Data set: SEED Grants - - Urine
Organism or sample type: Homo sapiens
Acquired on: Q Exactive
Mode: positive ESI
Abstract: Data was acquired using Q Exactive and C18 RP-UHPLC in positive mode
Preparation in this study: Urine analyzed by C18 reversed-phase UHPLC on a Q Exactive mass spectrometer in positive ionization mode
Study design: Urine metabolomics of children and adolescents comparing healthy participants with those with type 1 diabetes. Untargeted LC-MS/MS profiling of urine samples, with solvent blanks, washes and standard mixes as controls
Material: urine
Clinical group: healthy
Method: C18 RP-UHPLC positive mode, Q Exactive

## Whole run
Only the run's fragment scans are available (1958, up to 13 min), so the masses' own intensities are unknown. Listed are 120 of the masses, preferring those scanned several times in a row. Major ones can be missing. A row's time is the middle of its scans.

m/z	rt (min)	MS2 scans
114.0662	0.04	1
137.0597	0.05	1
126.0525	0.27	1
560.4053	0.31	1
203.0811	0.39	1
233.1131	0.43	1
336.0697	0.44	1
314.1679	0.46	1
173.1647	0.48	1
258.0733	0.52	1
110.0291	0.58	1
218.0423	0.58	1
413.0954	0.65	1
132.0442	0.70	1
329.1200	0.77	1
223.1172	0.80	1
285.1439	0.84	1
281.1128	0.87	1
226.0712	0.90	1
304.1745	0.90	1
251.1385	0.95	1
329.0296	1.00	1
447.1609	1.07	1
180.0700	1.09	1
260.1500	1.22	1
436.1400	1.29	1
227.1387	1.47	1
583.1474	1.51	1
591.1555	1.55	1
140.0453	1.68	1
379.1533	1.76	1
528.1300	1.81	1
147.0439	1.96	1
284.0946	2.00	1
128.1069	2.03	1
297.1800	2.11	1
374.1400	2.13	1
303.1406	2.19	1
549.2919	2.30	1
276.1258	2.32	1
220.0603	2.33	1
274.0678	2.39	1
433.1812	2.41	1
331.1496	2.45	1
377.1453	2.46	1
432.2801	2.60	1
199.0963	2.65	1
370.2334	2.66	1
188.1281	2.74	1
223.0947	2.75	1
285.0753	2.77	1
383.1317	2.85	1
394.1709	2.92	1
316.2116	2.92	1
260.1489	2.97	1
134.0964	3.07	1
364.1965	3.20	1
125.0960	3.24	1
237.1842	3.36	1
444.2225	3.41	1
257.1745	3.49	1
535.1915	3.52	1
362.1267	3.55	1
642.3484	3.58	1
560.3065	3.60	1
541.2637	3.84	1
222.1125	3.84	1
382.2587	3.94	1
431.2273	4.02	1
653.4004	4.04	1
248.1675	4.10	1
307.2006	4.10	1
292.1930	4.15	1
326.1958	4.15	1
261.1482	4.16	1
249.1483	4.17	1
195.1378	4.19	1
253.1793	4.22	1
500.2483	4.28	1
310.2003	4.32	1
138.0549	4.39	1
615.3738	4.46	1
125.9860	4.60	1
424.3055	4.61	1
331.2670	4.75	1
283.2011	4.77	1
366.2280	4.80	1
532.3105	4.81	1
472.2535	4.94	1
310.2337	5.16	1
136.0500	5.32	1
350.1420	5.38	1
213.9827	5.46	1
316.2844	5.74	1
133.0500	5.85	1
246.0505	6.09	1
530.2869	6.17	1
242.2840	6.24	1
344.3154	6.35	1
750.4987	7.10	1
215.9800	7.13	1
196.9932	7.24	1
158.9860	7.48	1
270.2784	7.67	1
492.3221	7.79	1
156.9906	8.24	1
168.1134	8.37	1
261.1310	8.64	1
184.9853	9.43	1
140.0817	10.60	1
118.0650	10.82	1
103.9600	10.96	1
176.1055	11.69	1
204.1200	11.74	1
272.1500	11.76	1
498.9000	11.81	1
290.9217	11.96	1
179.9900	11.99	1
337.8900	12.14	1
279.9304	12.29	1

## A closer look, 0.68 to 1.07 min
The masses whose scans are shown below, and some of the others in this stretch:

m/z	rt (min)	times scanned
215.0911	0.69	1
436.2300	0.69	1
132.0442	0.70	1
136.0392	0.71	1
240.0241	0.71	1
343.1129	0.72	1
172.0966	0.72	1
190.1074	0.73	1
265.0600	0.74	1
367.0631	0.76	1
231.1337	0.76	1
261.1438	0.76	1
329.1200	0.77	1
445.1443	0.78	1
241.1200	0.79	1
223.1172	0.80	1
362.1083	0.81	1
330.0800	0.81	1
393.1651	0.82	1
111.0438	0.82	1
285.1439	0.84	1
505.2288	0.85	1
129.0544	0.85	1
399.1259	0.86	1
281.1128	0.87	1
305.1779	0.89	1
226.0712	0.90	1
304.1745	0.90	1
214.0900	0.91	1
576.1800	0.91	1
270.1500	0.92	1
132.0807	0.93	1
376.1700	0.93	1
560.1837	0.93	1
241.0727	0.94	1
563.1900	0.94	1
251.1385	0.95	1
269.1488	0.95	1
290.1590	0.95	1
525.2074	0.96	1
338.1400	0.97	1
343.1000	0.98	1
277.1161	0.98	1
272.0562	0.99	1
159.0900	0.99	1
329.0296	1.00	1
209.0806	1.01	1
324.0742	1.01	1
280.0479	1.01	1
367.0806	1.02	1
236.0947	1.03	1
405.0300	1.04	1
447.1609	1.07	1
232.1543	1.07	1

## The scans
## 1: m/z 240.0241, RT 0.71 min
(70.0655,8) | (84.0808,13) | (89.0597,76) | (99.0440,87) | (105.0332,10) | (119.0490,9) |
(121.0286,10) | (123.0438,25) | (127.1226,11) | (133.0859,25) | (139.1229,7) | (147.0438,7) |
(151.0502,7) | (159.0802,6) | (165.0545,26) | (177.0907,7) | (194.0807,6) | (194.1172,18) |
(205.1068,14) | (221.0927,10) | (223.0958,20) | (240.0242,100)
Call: No formula scored well. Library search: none.

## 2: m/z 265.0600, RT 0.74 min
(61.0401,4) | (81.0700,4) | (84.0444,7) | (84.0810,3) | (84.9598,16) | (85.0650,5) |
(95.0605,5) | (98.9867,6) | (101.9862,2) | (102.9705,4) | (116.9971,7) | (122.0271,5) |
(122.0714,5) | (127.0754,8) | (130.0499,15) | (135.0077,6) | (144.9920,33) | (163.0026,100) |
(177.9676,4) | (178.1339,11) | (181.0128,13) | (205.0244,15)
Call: Low-mass fragments fit 130.0499 C5H8NO3+, 127.0754 C7H11O2+, 95.0605 C5H7N2+, 85.0650 C5H9O+, 84.0444 C4H6NO+. No formula scored well. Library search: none.

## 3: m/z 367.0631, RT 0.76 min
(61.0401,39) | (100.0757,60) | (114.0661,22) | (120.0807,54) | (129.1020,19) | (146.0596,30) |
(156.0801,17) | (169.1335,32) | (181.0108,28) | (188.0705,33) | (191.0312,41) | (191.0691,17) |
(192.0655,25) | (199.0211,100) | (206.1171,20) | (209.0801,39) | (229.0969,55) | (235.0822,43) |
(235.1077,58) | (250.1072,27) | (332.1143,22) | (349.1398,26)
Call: Neutral losses: C6H8O6 to 191.0312. Low-mass fragments fit 156.0801 C11H10N+, 120.0807 C8H10N+, 114.0661 C4H8N3O+, 100.0757 C5H10NO+. No formula scored well. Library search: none.

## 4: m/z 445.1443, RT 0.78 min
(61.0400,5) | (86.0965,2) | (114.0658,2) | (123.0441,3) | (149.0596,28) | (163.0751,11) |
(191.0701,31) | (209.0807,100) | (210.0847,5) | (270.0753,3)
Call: Formula candidates: C18H25N2O11+ 0.82. Top candidate: [M+H]+ of C18H24N2O11. Assuming C18H25N2O11+: fragment formulas: 209.0807 C11H13O4+, 191.0701 C11H11O3+, 163.0751 C10H11O2+, 149.0596 C9H9O2+. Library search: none.

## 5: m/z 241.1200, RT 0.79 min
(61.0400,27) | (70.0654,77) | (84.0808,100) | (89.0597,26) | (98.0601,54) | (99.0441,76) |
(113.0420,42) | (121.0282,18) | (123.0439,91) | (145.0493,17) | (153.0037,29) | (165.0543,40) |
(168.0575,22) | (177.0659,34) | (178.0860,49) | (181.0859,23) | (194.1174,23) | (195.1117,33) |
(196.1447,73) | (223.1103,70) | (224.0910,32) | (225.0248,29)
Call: Neutral losses: H2O to 223.1103. Low-mass fragments fit 123.0439 C7H7O2+, 99.0441 C5H7O2+, 98.0601 C5H8NO+, 84.0808 C5H10N+, 70.0654 C4H8N+. No formula scored well. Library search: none.

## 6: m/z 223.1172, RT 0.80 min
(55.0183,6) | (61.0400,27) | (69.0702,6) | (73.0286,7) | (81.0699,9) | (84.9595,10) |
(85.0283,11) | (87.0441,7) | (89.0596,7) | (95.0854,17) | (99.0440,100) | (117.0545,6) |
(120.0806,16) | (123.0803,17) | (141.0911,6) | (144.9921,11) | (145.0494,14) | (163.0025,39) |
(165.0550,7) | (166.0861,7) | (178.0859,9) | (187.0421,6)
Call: Low-mass fragments fit 120.0806 C8H10N+, 89.0596 C4H9O2+, 87.0441 C4H7O2+, 73.0286 C3H5O2+, 55.0183 C3H3O+. No formula scored well. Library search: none.

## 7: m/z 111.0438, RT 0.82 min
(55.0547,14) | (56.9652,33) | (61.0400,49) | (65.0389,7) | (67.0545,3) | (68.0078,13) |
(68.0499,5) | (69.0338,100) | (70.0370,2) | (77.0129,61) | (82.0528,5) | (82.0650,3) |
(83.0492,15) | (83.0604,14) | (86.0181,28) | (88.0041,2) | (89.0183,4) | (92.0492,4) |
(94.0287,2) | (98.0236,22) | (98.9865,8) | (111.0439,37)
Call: Neutral losses: CO to 83.0492, C2H2O to 69.0338. Fragment formulas: 83.0492 C5H7O+, 69.0338 C4H5O+, 55.0547 C4H7+. The ion is C6H7O2+. Possibly formed in the source.

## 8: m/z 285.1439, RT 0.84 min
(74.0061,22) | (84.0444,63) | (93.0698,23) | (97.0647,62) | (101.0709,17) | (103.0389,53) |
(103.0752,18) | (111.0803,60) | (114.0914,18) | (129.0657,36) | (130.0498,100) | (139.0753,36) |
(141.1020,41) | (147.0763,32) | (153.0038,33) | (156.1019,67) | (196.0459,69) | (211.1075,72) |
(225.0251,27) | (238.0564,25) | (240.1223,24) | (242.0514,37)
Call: Neutral losses: CH3NO to 240.1223, C5H7NO3 to 156.1019. Peaks explained: 211.1075 C10H15N2O3+, 130.0498 C5H8NO3+. Ion formula probably C13H21N2O5+.

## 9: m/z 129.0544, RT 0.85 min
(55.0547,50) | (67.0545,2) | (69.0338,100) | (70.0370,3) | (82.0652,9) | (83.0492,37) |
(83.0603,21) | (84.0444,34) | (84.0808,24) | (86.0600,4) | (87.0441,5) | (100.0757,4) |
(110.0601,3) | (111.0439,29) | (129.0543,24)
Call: Neutral losses: H2O to 111.0439, CH2O2 to 83.0492, C2H4O2 to 69.0338, C2H2O3 to 55.0547. Low-mass fragments fit 111.0439 C6H7O2+, 84.0444 C4H6NO+, 83.0492 C5H7O+, 69.0338 C4H5O+, 55.0547 C4H7+. No formula scored well. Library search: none.

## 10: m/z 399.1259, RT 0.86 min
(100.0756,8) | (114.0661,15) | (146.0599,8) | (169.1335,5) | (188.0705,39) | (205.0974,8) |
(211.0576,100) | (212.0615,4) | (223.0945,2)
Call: Ion formula probably C16H24NaO10+. Another ion of the same compound would help confirm this.

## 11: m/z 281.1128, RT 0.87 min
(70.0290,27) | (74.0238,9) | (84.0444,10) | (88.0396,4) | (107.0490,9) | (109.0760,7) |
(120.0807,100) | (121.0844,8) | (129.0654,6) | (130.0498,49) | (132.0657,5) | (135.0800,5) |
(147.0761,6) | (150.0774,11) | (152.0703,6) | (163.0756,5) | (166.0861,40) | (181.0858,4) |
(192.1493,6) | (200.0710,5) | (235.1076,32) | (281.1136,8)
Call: Neutral losses: CH2O2 to 235.1076. Fragment formulas: 166.0861 C9H12NO2+, 130.0498 C5H8NO3+, 120.0807 C8H10N+. Tentatively beta-aspartyl-phenylalanine, NC(CC(=O)NC(Cc1ccccc1)C(=O)O)C(=O)O (C13H16N2O5, [M+H]+).
Chance of each structure for C13H16N2O5 [M+H]+:
- beta-aspartyl-phenylalanine, NC(CC(=O)NC(Cc1ccccc1)C(=O)O)C(=O)O (57%)
- Asp-Phe, NC(CC(=O)O)C(=O)NC(Cc1ccccc1)C(=O)O (5%)
- other (38%)

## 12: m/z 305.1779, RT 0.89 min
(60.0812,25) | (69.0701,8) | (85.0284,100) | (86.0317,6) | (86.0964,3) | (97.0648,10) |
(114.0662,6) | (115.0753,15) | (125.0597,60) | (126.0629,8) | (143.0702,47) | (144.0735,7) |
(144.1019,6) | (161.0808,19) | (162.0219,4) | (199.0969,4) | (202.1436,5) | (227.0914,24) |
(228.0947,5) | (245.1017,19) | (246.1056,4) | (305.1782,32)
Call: Ion C14H26NO6+, likely [M+H]+ of C14H25NO6; structure open. What was isolated is the M+1 isotope of that ion.

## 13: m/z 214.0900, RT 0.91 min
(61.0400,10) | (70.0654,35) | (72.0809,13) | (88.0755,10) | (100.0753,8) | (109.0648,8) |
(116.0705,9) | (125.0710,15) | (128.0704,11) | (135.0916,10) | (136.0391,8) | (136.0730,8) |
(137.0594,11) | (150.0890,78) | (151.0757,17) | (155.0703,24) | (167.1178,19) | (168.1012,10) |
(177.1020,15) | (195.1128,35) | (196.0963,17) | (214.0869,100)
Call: Low-mass fragments fit 151.0757 C9H11O2+, 128.0704 C6H10NO2+, 88.0755 C4H10NO+, 72.0809 C4H10N+, 70.0654 C4H8N+. No formula scored well. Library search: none.

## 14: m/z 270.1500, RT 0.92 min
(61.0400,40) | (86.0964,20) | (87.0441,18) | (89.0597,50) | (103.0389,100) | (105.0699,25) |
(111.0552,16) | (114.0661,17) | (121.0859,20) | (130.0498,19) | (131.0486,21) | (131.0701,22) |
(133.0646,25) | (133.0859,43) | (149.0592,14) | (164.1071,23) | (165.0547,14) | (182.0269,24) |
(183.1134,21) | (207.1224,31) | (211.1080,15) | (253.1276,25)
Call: Ion formula probably C17H20NO2+. This spectrum alone may not be enough to confirm it. Much of the strong signal is not assigned to this ion.

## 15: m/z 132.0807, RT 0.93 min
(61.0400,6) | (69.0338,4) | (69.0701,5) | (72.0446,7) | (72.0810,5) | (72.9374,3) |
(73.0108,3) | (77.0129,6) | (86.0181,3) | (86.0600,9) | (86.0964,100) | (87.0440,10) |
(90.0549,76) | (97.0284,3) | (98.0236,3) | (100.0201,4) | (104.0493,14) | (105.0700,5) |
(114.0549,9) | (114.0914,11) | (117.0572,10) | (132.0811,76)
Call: Neutral losses: C2H4 to 104.0493. Fragments: 105.0700 C8H9+, 104.0493 C7H6N+. Ion formula probably C9H10N+. Much of the strong signal is not assigned to this ion.

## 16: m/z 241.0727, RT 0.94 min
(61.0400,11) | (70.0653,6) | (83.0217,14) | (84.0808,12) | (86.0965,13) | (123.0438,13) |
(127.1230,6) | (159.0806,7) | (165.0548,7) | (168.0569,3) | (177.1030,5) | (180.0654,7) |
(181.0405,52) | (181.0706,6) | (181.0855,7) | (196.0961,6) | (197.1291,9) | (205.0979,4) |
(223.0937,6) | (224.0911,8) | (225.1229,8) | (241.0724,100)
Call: Low-mass fragments fit 86.0965 C5H12N+, 84.0808 C5H10N+, 70.0653 C4H8N+. Formula candidates: C11H14ClN2O2+ 0.10. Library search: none.

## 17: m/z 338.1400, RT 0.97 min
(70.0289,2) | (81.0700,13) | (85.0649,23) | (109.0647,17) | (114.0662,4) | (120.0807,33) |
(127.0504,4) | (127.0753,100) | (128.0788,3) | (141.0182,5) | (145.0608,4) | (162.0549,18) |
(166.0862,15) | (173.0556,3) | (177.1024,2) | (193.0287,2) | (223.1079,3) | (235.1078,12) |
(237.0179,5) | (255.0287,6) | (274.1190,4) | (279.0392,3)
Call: Low-mass fragments fit 127.0753 C7H11O2+, 120.0807 C8H10N+, 109.0647 C7H9O+, 85.0649 C5H9O+, 81.0700 C6H9+. No formula scored well. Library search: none.

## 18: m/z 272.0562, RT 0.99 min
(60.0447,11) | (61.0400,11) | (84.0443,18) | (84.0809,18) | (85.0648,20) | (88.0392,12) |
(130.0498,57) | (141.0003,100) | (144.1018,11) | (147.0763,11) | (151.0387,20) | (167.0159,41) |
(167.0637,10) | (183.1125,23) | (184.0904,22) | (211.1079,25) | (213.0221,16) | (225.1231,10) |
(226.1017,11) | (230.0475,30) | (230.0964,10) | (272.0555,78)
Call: Ion C9H15NNaO5S+, likely [M+Na]+ of C9H15NO5S; structure open. This scan alone may not settle the call.

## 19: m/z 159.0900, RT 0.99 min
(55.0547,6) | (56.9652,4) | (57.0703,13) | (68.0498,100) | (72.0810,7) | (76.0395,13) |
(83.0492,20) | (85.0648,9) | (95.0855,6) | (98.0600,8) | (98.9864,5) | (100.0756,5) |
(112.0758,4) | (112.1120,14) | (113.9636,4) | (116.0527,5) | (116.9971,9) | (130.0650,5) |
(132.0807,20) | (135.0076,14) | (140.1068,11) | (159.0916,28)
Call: Peaks explained: 132.0807 C9H10N+, 68.0498 C4H6N+, 55.0547 C4H7+. Ion C10H11N2+, likely [M+H]+ of C10H10N2; structure open.

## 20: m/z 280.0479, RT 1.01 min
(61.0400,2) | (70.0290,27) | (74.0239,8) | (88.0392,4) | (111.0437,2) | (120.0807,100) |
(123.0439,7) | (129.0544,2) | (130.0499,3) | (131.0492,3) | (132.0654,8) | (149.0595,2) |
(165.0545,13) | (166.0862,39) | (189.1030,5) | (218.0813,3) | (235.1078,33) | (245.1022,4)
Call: Low-mass fragments fit 132.0654 C5H10NO3+, 123.0439 C7H7O2+, 120.0807 C8H10N+, 74.0239 C2H4NO2+, 70.0290 C3H4NO+. No formula scored well. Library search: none.

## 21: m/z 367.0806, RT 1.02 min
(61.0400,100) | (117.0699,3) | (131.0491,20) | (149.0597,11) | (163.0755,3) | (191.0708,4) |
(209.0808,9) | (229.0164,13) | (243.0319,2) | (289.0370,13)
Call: Formula candidates: C12H19N2O9S+ 0.74. Top candidate: [M+H]+ of C12H18N2O9S. Assuming C12H19N2O9S+: assigned ions: 289.0370 C11H13O7S+, 229.0164 C9H9O5S+, 149.0597 C9H9O2+, 131.0491 C9H7O+. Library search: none.

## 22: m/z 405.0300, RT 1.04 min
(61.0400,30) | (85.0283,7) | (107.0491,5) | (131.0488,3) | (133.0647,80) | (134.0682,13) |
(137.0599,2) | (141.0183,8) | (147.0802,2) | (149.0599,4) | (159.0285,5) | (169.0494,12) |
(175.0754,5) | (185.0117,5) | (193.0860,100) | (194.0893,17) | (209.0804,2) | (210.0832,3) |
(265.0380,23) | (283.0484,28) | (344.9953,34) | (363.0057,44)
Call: Low-mass fragments fit 107.0491 C7H7O+, 85.0283 C4H5O2+. No formula scored well. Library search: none.

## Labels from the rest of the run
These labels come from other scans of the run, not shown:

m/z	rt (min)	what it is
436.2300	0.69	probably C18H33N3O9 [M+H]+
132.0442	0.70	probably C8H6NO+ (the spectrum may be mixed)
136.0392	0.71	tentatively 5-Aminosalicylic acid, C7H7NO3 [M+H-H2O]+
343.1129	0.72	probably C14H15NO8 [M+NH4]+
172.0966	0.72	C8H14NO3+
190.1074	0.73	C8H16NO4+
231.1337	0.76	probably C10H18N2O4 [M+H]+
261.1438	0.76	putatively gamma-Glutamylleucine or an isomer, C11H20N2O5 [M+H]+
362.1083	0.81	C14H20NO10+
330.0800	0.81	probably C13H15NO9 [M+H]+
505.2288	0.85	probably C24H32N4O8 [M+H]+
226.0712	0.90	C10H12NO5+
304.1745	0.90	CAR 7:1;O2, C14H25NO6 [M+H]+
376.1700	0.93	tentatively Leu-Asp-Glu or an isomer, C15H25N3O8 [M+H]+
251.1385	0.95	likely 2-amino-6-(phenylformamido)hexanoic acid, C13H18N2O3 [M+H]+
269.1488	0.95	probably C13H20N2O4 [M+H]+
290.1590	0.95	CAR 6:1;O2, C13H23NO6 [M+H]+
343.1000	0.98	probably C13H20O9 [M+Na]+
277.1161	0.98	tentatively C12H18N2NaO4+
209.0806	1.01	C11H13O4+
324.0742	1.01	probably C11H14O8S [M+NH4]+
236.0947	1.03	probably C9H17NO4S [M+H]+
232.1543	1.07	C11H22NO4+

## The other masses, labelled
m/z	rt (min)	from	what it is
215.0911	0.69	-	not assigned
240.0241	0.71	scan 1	not assigned
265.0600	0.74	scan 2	not assigned
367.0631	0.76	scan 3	not assigned
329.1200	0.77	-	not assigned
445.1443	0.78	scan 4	not assigned
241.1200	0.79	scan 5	not assigned
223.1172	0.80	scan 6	not assigned
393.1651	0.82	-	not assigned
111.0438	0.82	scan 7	probably C6H7O2+
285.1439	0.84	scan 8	tentatively C13H21N2O5+
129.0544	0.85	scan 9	not assigned
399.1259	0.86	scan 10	tentatively C16H24NaO10+
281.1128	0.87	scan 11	tentatively beta-aspartyl-phenylalanine, C13H16N2O5 [M+H]+
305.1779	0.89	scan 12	perhaps an isotope peak of C14H26NO6+
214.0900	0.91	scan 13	not assigned
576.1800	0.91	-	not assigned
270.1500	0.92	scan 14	tentatively C17H20NO2+ (the spectrum may be mixed)
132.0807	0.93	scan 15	tentatively C9H10N+ (the spectrum may be mixed)
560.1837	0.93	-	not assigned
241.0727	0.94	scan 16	not assigned
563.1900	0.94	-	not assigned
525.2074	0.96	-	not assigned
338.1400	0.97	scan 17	not assigned
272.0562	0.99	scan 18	probably C9H15NO5S [M+Na]+
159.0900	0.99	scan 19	probably C10H10N2 [M+H]+
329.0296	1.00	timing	probably [M+Na]+ of the molecule that gives 324.0742 (C11H14O8S)
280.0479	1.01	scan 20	not assigned
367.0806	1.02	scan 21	not assigned
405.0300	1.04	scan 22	not assigned
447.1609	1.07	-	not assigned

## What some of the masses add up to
- At 1.01 min, 2 masses probably come from one molecule, C11H14O8S: 324.0742 [M+NH4]+ and 329.0296 [M+Na]+.